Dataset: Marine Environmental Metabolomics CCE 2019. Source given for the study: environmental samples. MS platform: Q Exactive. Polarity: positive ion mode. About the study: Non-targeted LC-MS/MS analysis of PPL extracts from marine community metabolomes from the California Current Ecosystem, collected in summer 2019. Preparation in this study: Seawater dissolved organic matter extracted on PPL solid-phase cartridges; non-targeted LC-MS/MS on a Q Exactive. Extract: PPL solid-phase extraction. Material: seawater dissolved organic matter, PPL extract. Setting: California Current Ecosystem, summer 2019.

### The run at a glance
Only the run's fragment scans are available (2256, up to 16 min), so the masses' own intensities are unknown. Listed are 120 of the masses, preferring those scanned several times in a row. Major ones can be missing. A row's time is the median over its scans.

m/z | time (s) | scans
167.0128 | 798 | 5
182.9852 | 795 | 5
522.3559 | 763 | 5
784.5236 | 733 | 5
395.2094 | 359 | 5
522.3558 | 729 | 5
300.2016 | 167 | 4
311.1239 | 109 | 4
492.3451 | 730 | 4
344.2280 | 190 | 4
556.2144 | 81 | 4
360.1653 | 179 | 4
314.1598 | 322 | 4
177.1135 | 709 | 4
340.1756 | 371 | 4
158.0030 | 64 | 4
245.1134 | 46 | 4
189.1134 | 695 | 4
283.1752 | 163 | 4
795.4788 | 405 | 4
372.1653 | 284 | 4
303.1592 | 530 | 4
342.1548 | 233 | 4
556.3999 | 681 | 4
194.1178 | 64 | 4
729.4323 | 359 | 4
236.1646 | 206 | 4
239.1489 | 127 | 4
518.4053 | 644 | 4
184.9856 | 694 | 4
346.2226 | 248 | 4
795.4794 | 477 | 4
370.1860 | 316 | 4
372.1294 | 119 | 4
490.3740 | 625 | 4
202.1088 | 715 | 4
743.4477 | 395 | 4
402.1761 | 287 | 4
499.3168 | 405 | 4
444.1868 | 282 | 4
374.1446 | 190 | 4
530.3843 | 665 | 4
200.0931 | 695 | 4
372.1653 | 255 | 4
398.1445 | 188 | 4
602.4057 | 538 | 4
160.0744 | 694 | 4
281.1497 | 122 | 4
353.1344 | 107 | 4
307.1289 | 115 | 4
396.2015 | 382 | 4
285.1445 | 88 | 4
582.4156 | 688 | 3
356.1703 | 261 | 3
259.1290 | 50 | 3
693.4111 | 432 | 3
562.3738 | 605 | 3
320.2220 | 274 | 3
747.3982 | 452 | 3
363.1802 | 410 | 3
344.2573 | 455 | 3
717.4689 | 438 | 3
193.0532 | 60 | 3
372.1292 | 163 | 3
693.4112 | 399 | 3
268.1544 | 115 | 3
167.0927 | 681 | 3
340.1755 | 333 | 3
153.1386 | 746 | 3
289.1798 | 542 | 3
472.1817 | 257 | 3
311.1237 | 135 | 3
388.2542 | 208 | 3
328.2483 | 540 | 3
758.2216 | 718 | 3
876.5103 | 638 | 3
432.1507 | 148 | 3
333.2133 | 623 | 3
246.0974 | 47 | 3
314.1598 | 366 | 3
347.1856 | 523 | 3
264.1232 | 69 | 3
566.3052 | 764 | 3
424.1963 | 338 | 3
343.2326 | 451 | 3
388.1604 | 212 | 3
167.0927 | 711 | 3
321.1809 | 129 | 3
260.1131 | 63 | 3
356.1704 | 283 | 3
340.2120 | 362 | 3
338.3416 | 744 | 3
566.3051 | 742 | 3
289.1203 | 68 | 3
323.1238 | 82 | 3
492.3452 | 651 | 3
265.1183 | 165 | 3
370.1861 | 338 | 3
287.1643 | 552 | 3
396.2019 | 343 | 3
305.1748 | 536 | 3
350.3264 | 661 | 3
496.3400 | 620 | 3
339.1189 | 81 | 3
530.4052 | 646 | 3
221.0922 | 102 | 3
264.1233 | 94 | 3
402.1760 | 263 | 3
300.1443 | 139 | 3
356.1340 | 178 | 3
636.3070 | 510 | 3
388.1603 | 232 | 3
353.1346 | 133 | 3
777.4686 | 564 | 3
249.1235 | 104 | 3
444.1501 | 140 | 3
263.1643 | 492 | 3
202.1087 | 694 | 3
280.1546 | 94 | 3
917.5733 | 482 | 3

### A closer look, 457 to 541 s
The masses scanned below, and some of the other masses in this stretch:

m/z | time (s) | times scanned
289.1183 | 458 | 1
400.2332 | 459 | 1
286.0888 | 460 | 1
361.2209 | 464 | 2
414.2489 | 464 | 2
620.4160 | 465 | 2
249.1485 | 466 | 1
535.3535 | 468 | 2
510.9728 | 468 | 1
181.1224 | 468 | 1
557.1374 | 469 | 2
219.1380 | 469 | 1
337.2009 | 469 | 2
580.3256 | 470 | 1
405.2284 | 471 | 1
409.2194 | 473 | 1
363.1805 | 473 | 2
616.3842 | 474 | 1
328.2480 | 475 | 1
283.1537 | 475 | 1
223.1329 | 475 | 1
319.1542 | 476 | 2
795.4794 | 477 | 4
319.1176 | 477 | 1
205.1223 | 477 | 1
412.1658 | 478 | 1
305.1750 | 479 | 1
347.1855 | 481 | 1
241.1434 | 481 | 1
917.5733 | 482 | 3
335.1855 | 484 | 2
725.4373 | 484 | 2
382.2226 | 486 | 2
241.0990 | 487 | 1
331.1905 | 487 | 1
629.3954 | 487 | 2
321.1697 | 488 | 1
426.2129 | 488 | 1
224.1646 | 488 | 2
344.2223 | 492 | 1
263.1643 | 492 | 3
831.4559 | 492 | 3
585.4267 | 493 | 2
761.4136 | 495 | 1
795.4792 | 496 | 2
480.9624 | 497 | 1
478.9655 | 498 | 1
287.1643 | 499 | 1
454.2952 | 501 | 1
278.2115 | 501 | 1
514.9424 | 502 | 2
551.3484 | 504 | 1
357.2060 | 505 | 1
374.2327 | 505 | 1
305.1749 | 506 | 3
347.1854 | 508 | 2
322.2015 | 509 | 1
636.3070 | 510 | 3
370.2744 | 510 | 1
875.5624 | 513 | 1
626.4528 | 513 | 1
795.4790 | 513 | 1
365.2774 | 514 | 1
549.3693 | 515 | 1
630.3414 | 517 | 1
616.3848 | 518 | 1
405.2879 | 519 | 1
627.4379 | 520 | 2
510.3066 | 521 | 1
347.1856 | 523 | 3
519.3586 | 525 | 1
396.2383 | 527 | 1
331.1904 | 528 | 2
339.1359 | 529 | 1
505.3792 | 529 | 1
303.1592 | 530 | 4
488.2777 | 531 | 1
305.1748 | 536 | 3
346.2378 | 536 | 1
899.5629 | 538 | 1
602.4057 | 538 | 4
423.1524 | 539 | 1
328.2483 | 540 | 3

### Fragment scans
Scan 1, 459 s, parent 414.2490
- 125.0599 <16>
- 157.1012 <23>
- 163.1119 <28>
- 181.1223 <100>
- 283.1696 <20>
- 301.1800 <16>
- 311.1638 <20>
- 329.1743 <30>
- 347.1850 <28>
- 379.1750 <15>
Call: C21H36NO7+; most likely C21H32O7 as [M+NH4]+. No structure assigned. Confidence 0.94.
Peak assignments: m/z 125.0599 C7H9O2+ | m/z 157.1012 C12H13+ | m/z 163.1119 C11H15O+ | m/z 181.1223 C11H17O2+ | m/z 283.1696 C19H23O2+ | m/z 301.1800 C19H25O3+

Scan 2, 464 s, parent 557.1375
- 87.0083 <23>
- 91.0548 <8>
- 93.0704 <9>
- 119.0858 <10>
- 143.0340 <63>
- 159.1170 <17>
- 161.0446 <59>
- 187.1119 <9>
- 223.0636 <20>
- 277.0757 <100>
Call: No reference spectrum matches. Tentative formulas, best first: C19H30N2O15P+ 0.13. Low-mass fragments fit 159.1170 C12H15+, 119.0858 C9H11+, 93.0704 C7H9+, 91.0548 C7H7+, 87.0083 C3H3O3+.

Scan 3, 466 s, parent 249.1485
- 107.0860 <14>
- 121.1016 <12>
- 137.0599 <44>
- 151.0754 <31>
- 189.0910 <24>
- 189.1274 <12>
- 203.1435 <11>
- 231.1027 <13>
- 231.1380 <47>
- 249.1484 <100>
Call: C15H21O3+; most likely C15H20O3 as [M+H]+. No structure assigned. Confidence 0.95.
Peak assignments: m/z 107.0860 C8H11+ (loss of C7H10O3) | m/z 121.1016 C9H13+ (loss of C6H8O3) | m/z 137.0599 C8H9O2+ (loss of C7H12O) | m/z 151.0754 C9H11O2+ (loss of C6H10O) | m/z 189.0910 C12H13O2+ (loss of C3H8O) | m/z 189.1274 C13H17O+ (loss of C2H4O2) | m/z 203.1435 C14H19O+ (loss of CH2O2) | m/z 231.1380 C15H19O2+ (loss of H2O) | m/z 249.1484 C15H21O3+ (precursor)

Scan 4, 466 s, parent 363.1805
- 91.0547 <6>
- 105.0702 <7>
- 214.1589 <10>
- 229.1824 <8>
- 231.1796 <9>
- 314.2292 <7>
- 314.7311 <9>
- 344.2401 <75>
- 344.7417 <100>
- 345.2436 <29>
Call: C20H27O6+; most likely C20H26O6 as [M+H]+. No structure assigned. Some main peaks are unassigned, so the spectrum may be mixed.

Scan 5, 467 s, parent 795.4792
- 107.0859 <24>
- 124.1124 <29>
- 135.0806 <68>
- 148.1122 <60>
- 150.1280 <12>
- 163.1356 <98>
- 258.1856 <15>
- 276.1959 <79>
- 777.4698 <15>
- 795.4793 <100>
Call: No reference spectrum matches. Formula: undetermined. Precursor loses H2O to 777.4698. Low-mass fragments fit 150.1280 C10H16N+, 148.1122 C10H14N+, 135.0806 C9H11O+, 124.1124 C8H14N+, 107.0859 C8H11+.

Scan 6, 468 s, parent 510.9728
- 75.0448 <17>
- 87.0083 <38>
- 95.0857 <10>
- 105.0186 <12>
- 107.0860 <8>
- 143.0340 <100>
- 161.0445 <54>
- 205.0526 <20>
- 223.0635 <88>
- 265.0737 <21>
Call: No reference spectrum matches. Formula: undetermined. Low-mass fragments fit 107.0860 C8H11+, 105.0186 C3H5O4+, 95.0857 C7H11+, 87.0083 C3H3O3+, 75.0448 C3H7O2+.

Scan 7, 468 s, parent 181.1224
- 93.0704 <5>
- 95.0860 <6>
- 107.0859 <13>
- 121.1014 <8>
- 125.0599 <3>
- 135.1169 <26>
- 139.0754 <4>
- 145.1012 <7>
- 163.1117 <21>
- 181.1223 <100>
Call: C11H16O2, seen as [M+H]+. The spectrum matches Dihydroactinidiolide, CC1(C)CCCC2(C)OC(=O)C=C12 (MSI level 2).
Peak assignments: m/z 93.0704 C7H9+ (loss of C4H8O2) | m/z 95.0860 C7H11+ (loss of C4H6O2) | m/z 107.0859 C8H11+ (loss of C3H6O2) | m/z 121.1014 C9H13+ (loss of C2H4O2) | m/z 125.0599 C7H9O2+ (loss of C4H8) | m/z 135.1169 C10H15+ (loss of CH2O2) | m/z 139.0754 C8H11O2+ (loss of C3H6) | m/z 163.1117 C11H15O+ (loss of H2O) | m/z 181.1223 C11H17O2+ (precursor)

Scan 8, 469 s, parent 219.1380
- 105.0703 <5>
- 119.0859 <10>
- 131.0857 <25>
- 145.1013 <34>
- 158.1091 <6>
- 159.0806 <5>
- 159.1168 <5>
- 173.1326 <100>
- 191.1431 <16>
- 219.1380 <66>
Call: Ion formula C14H19O2+; adduct and structure open. Confidence 1.00.
Peak assignments: m/z 105.0703 C8H9+ (loss of C6H10O2) | m/z 119.0859 C9H11+ (loss of C5H8O2) | m/z 131.0857 C10H11+ (loss of C4H8O2) | m/z 159.0806 C11H11O+ (loss of C3H8O) | m/z 159.1168 C12H15+ (loss of C2H4O2) | m/z 173.1326 C13H17+ (loss of CH2O2) | m/z 191.1431 C13H19O+ (loss of CO) | m/z 219.1380 C14H19O2+ (precursor)

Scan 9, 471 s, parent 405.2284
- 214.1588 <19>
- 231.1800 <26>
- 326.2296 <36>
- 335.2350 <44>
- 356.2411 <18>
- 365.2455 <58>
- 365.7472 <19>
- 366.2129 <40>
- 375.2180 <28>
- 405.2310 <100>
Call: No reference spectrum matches. Formula: undetermined.

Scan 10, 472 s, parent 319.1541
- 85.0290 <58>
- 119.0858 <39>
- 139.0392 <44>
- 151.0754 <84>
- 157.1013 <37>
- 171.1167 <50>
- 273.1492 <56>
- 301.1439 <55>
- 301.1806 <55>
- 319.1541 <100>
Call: Ion formula C18H23O5+; adduct and structure open. Confidence 0.99.
Peak assignments: m/z 85.0290 C4H5O2+ | m/z 119.0858 C9H11+ | m/z 139.0392 C7H7O3+ (loss of C11H16O2) | m/z 151.0754 C9H11O2+ (loss of C9H12O3) | m/z 157.1013 C12H13+ (loss of C6H10O5) | m/z 171.1167 C13H15+ (loss of C5H8O5) | m/z 273.1492 C17H21O3+ (loss of CH2O2) | m/z 301.1439 C18H21O4+ (loss of H2O) | m/z 319.1541 C18H23O5+ (precursor)

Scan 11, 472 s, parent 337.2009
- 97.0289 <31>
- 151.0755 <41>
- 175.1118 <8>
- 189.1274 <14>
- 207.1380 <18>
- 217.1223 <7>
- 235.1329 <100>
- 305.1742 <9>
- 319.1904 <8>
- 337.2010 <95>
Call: C19H29O5+; most likely C19H28O5 as [M+H]+. No structure assigned. Confidence 0.83.
Peak assignments: m/z 97.0289 C5H5O2+ | m/z 151.0755 C9H11O2+ (loss of C10H18O3) | m/z 175.1118 C12H15O+ (loss of C7H14O4) | m/z 189.1274 C13H17O+ (loss of C6H12O4) | m/z 207.1380 C13H19O2+ (loss of C6H10O3) | m/z 217.1223 C14H17O2+ (loss of C5H12O3) | m/z 235.1329 C14H19O3+ (loss of C5H10O2) | m/z 319.1904 C19H27O4+ (loss of H2O) | m/z 337.2010 C19H29O5+ (precursor)

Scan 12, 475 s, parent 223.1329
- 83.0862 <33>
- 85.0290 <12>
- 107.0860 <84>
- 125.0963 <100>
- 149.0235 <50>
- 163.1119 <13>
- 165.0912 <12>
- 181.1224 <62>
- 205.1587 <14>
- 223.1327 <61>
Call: Ion formula C13H19O3+; adduct and structure open. Confidence 1.00.
Peak assignments: m/z 83.0862 C6H11+ (loss of C7H8O3) | m/z 85.0290 C4H5O2+ (loss of C9H14O) | m/z 107.0860 C8H11+ (loss of C5H8O3) | m/z 125.0963 C8H13O+ (loss of C5H6O2) | m/z 163.1119 C11H15O+ (loss of C2H4O2) | m/z 165.0912 C10H13O2+ (loss of C3H6O) | m/z 181.1224 C11H17O2+ (loss of C2H2O) | m/z 223.1327 C13H19O3+ (precursor)

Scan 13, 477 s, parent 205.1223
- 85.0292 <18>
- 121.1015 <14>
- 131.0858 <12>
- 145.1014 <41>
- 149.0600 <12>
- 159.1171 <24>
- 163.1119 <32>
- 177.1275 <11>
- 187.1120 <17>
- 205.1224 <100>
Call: Ion formula C13H17O2+; adduct and structure open. Confidence 1.00.
Peak assignments: m/z 85.0292 C4H5O2+ (loss of C9H12) | m/z 121.1015 C9H13+ (loss of C4H4O2) | m/z 131.0858 C10H11+ (loss of C3H6O2) | m/z 149.0600 C9H9O2+ (loss of C4H8) | m/z 159.1171 C12H15+ (loss of CH2O2) | m/z 163.1119 C11H15O+ (loss of C2H2O) | m/z 177.1275 C12H17O+ (loss of CO) | m/z 187.1120 C13H15O+ (loss of H2O) | m/z 205.1224 C13H17O2+ (precursor)

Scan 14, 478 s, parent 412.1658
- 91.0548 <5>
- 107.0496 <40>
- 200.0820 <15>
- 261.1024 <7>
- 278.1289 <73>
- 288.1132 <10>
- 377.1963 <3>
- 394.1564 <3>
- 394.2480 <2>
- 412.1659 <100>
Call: Formula C25H21N3O3, ion [M+H]+. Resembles Coelenteramide (O=C(Cc1ccc(O)cc1)Nc1ncc(-c2ccc(O)cc2)nc1Cc1ccccc1) but not peak for peak; possibly an isomer. Compound class: Benzenoids > Benzene and substituted derivatives.
Peak assignments: m/z 91.0548 C7H7+ | m/z 107.0496 C7H7O+ | m/z 200.0820 C11H10N3O+ | m/z 261.1024 C17H13N2O+ (loss of C8H9NO2) | m/z 278.1289 C17H16N3O+ (loss of C8H6O2) | m/z 288.1132 C18H14N3O+ (loss of C7H8O2) | m/z 394.1564 C25H20N3O2+ (loss of H2O) | m/z 412.1659 C25H22N3O3+ (precursor)

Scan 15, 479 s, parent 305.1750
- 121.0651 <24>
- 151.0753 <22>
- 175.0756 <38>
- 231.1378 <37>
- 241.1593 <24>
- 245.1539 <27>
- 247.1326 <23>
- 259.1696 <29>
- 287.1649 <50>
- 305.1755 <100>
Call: Ion formula C18H25O4+; adduct and structure open. Confidence 1.00.
Peak assignments: m/z 121.0651 C8H9O+ (loss of C10H16O3) | m/z 151.0753 C9H11O2+ (loss of C9H14O2) | m/z 175.0756 C11H11O2+ (loss of C7H14O2) | m/z 231.1378 C15H19O2+ (loss of C3H6O2) | m/z 241.1593 C17H21O+ (loss of CH2O2 + H2O) | m/z 245.1539 C16H21O2+ (loss of C2H4O2) | m/z 259.1696 C17H23O2+ (loss of CH2O2) | m/z 287.1649 C18H23O3+ (loss of H2O) | m/z 305.1755 C18H25O4+ (precursor)

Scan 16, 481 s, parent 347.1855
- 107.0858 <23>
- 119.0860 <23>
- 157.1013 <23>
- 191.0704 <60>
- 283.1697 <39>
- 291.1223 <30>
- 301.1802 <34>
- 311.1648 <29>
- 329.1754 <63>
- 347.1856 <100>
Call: Ion formula C20H27O5+; adduct and structure open. Confidence 1.00.
Peak assignments: m/z 107.0858 C8H11+ | m/z 119.0860 C9H11+ | m/z 157.1013 C12H13+ (loss of C8H14O5) | m/z 191.0704 C11H11O3+ (loss of C9H16O2) | m/z 283.1697 C19H23O2+ (loss of CH2O2 + H2O) | m/z 301.1802 C19H25O3+ (loss of CH2O2) | m/z 311.1648 C20H23O3+ (loss of 2 H2O) | m/z 329.1754 C20H25O4+ (loss of H2O) | m/z 347.1856 C20H27O5+ (precursor)

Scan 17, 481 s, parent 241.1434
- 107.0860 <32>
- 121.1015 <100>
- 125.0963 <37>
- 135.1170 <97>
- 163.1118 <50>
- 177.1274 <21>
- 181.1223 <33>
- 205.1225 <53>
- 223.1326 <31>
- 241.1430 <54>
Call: C13H21O4+; most likely C13H20O4 as [M+H]+. No structure assigned. Confidence 0.96.
Peak assignments: m/z 107.0860 C8H11+ (loss of C5H10O4) | m/z 121.1015 C9H13+ (loss of C4H8O4) | m/z 125.0963 C8H13O+ (loss of C5H8O3) | m/z 135.1170 C10H15+ (loss of C3H6O4) | m/z 163.1118 C11H15O+ (loss of C2H6O3) | m/z 177.1274 C12H17O+ (loss of CH2O2 + H2O) | m/z 181.1223 C11H17O2+ (loss of C2H4O2) | m/z 205.1225 C13H17O2+ (loss of 2 H2O) | m/z 241.1430 C13H21O4+ (precursor)

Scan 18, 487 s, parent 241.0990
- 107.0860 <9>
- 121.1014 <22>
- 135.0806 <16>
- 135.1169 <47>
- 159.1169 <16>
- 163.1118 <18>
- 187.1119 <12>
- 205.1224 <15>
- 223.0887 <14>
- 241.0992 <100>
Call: Ion formula C13H18ClO2+; adduct and structure open. Confidence 0.99.
Peak assignments: m/z 107.0860 C8H11+ (loss of C5H7ClO2) | m/z 121.1014 C9H13+ (loss of C4H5ClO2) | m/z 135.0806 C9H11O+ (loss of C4H7ClO) | m/z 135.1169 C10H15+ (loss of C3H3ClO2) | m/z 159.1169 C12H15+ (loss of CH3ClO2) | m/z 163.1118 C11H15O+ (loss of C2H3ClO) | m/z 187.1119 C13H15O+ | m/z 205.1224 C13H17O2+ (loss of HCl) | m/z 223.0887 C13H16ClO+ (loss of H2O) | m/z 241.0992 C13H18ClO2+ (precursor)

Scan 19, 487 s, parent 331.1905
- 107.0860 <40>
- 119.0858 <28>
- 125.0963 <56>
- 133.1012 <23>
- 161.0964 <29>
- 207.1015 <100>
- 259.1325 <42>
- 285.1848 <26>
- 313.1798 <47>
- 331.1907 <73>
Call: Ion formula C20H27O4+; adduct and structure open. Confidence 1.00.
Peak assignments: m/z 107.0860 C8H11+ | m/z 119.0858 C9H11+ | m/z 125.0963 C8H13O+ | m/z 161.0964 C11H13O+ (loss of C9H14O3) | m/z 207.1015 C12H15O3+ (loss of C8H12O) | m/z 331.1907 C20H27O4+ (precursor)

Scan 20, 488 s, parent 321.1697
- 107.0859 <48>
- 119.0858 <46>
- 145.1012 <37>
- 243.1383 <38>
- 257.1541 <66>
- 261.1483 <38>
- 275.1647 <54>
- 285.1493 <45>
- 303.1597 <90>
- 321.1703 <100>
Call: C18H25O5+; most likely C18H24O5 as [M+H]+. No structure assigned. Confidence 0.90.
Peak assignments: m/z 107.0859 C8H11+ | m/z 119.0858 C9H11+ | m/z 243.1383 C16H19O2+ (loss of C2H6O3) | m/z 257.1541 C17H21O2+ (loss of CH2O2 + H2O) | m/z 275.1647 C17H23O3+ (loss of CH2O2) | m/z 285.1493 C18H21O3+ (loss of 2 H2O) | m/z 303.1597 C18H23O4+ (loss of H2O) | m/z 321.1703 C18H25O5+ (precursor)

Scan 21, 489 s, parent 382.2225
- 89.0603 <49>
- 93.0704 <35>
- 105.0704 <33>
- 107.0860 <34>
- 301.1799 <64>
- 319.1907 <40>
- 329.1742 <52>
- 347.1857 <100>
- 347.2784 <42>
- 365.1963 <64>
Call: C20H32NO6+; most likely C20H28O6 as [M+NH4]+. No structure assigned. Confidence 0.95.
Peak assignments: m/z 89.0603 C4H9O2+ | m/z 93.0704 C7H9+ | m/z 105.0704 C8H9+ | m/z 107.0860 C8H11+ | m/z 301.1799 C19H25O3+ | m/z 319.1907 C19H27O4+ (loss of CH5NO2) | m/z 347.1857 C20H27O5+ (loss of H2O + NH3) | m/z 365.1963 C20H29O6+ (loss of NH3)

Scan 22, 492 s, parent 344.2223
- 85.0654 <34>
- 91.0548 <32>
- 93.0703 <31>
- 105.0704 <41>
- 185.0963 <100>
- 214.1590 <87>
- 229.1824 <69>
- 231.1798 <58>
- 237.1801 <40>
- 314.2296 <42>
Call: Ion formula C21H30NO3+; adduct and structure open. Confidence 1.00.
Peak assignments: m/z 85.0654 C5H9O+ | m/z 91.0548 C7H7+ | m/z 93.0703 C7H9+ | m/z 105.0704 C8H9+ | m/z 185.0963 C13H13O+ (loss of C8H17NO2) | m/z 214.1590 C15H20N+ (loss of C6H10O3) | m/z 229.1824 C16H23N+•

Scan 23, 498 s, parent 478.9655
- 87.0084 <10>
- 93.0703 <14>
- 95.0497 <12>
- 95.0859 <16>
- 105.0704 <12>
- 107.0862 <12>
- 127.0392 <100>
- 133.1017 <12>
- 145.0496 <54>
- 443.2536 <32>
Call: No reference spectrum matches. Formula: undetermined. Low-mass fragments fit 127.0392 C6H7O3+, 107.0862 C8H11+, 105.0704 C8H9+, 95.0859 C7H11+, 95.0497 C6H7O+, 93.0703 C7H9+, 87.0084 C3H3O3+.

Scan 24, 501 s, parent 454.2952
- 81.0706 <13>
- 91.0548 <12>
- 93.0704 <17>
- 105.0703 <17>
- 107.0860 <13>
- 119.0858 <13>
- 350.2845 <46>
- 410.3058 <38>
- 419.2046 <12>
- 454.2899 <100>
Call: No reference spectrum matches. Tentative formulas, best first: C28H40NO4+ 0.80. Top candidate: [M+H]+ of C28H39NO4. Under C28H40NO4+: fragments: 410.3058 C27H40NO2+, 350.2845 C25H36N+, 119.0858 C9H11+, 107.0860 C8H11+, 105.0703 C8H9+, 93.0704 C7H9+, 91.0548 C7H7+, 81.0706 C6H9+. Precursor loses CO2 to 410.3058.

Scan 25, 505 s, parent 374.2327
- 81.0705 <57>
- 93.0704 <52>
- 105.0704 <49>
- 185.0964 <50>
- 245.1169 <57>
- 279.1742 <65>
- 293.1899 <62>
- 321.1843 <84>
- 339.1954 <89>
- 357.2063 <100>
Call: C22H32NO4+; most likely C22H28O4 as [M+NH4]+. No structure assigned. Confidence 0.83.
Peak assignments: m/z 81.0705 C6H9+ | m/z 93.0704 C7H9+ | m/z 105.0704 C8H9+ | m/z 185.0964 C13H13O+ (loss of C9H19NO3) | m/z 357.2063 C22H29O4+ (loss of NH3)

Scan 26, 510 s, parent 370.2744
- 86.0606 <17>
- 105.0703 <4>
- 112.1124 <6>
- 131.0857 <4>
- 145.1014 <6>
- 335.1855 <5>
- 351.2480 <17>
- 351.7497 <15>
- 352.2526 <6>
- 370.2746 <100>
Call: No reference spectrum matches. Formula: undetermined. Low-mass fragments fit 131.0857 C10H11+, 112.1124 C7H14N+, 105.0703 C8H9+, 86.0606 C4H8NO+.

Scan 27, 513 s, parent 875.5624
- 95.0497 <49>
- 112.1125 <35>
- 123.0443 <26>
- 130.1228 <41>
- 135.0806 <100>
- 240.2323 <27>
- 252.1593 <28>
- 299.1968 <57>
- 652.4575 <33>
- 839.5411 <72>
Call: Best ion formula, uncertain: C48H79N2O12+. Confidence 0.60.
Peak assignments: m/z 95.0497 C6H7O+ | m/z 112.1125 C7H14N+ | m/z 123.0443 C7H7O2+ | m/z 130.1228 C7H16NO+ | m/z 135.0806 C9H11O+ | m/z 240.2323 C15H30NO+ | m/z 299.1968 C15H27N2O4+

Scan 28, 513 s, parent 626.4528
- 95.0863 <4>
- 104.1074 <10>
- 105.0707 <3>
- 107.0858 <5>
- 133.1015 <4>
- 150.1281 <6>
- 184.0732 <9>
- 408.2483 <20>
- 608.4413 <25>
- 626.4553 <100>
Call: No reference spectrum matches. Formula: undetermined. Low-mass fragments fit 150.1281 C10H16N+, 107.0858 C8H11+, 105.0707 C8H9+, 104.1074 C5H14NO+, 95.0863 C7H11+. Often a marker: 104.1074 (choline); isomers are possible.

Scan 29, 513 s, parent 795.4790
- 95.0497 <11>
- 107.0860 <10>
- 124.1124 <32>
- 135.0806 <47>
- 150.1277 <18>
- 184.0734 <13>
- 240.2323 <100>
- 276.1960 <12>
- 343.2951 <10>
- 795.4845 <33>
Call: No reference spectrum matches. Formula: undetermined. Low-mass fragments fit 150.1277 C10H16N+, 135.0806 C9H11O+, 124.1124 C8H14N+, 107.0860 C8H11+, 95.0497 C6H7O+.

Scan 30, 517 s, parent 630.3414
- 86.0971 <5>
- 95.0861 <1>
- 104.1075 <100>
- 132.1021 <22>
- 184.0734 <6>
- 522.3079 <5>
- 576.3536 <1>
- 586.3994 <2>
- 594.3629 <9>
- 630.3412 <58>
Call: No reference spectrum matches. Formula: undetermined. Low-mass fragments fit 132.1021 C6H14NO2+, 104.1075 C5H14NO+. Often a marker: 104.1075 (choline); isomers are possible.

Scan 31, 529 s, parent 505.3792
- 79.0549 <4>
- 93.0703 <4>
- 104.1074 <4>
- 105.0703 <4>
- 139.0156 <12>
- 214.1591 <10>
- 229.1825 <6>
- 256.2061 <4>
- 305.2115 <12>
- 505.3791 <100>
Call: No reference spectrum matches. Formula: undetermined. Low-mass fragments fit 105.0703 C8H9+, 104.1074 C5H14NO+, 93.0703 C7H9+, 79.0549 C6H7+. Often a marker: 104.1074 (choline); isomers are possible.

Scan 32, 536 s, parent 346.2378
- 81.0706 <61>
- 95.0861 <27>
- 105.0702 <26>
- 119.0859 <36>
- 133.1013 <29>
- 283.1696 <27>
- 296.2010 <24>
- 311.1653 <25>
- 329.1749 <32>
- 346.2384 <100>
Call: C21H32NO3+; most likely C21H31NO3 as [M+H]+. No structure assigned. Confidence 0.79.
Peak assignments: m/z 81.0706 C6H9+ | m/z 95.0861 C7H11+ | m/z 105.0702 C8H9+ | m/z 119.0859 C9H11+ | m/z 283.1696 C19H23O2+ | m/z 296.2010 C20H26NO+ | m/z 346.2384 C21H32NO3+ (precursor)

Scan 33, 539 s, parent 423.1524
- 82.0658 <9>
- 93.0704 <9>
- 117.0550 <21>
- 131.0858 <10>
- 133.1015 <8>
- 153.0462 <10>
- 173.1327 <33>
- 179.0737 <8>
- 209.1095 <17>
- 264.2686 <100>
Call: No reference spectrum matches. Formula: undetermined. Low-mass fragments fit 173.1327 C13H17+, 131.0858 C10H11+, 117.0550 C5H9O3+, 93.0704 C7H9+, 82.0658 C5H8N+.

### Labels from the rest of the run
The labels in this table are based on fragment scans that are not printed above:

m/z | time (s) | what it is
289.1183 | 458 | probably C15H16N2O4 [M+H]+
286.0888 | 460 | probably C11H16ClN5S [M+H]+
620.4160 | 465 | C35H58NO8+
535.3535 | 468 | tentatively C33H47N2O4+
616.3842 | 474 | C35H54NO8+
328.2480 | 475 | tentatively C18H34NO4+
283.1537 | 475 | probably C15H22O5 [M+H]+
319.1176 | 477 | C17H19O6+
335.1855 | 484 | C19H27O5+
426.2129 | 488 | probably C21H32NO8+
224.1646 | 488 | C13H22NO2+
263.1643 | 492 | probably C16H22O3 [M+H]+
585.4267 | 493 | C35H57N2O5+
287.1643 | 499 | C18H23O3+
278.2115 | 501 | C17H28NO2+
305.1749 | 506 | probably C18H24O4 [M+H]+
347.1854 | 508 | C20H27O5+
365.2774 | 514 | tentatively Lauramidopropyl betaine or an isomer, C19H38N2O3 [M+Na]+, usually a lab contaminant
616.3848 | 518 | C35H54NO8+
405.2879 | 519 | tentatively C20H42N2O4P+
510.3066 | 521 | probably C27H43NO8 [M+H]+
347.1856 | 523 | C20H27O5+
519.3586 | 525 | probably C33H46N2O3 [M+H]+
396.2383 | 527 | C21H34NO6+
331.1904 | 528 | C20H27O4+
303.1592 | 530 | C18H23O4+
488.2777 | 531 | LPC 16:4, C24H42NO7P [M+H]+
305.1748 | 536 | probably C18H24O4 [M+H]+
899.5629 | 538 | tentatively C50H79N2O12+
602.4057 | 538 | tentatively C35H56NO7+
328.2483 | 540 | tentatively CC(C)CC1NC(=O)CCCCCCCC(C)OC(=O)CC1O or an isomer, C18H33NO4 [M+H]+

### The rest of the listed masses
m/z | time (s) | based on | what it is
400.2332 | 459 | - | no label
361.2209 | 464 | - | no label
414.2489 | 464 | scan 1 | probably C21H32O7 [M+NH4]+
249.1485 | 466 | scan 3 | probably C15H20O3 [M+H]+
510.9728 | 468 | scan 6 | no label
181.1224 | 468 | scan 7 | putatively Dihydroactinidiolide, C11H16O2 [M+H]+
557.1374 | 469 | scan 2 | no label
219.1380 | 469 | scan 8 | C14H19O2+
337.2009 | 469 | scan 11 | probably C19H28O5 [M+H]+
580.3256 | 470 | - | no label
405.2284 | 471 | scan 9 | no label
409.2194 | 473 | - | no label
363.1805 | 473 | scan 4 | probably C20H26O6 [M+H]+ (the spectrum may be mixed)
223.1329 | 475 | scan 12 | C13H19O3+
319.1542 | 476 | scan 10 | C18H23O5+
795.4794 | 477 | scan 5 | no label
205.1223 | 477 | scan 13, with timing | probably [M+H-2H2O]+ of the molecule that gives 241.1434 (C13H20O4)
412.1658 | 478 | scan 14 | tentatively Coelenteramide or an isomer, C25H21N3O3 [M+H]+
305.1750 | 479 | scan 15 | C18H25O4+
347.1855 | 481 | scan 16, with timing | probably [M+H-H2O]+ of the molecule that gives 382.2226 (C20H28O6)
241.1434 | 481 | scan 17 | probably C13H20O4 [M+H]+
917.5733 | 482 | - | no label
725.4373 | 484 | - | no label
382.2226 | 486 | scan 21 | probably C20H28O6 [M+NH4]+
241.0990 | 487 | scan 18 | C13H18ClO2+
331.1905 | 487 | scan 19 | C20H27O4+
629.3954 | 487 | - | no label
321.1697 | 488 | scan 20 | probably C18H24O5 [M+H]+
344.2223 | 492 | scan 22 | C21H30NO3+
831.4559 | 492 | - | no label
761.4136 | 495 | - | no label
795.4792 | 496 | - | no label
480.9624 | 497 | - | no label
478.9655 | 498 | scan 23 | no label
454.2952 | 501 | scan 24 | no label
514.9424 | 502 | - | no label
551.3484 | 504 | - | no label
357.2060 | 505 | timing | probably [M+H]+ of the molecule that gives 374.2327 (C22H28O4)
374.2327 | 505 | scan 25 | probably C22H28O4 [M+NH4]+
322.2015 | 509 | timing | probably [M+NH4]+ of the molecule that gives 305.1749 (C18H24O4)
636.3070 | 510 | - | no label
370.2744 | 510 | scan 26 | no label
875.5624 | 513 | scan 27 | tentatively C48H79N2O12+
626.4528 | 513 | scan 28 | no label
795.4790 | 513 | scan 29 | no label
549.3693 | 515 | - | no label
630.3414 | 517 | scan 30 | no label
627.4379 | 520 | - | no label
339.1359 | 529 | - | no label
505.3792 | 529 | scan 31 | no label
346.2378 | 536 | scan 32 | probably C21H31NO3 [M+H]+
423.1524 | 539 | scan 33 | no label

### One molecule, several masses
- At 481 s, 2 masses probably come from one molecule, C13H20O4: 241.1434 [M+H]+ and 205.1223 [M+H-2H2O]+.
- At 486 s, 2 masses probably come from one molecule, C20H28O6: 382.2226 [M+NH4]+ and 347.1855 [M+H-H2O]+.
- At 505 s, 2 masses probably come from one molecule, C22H28O4: 374.2327 [M+NH4]+ and 357.2060 [M+H]+.
- At 506 s, 2 masses probably come from one molecule, C18H24O4: 305.1749 [M+H]+ and 322.2015 [M+NH4]+.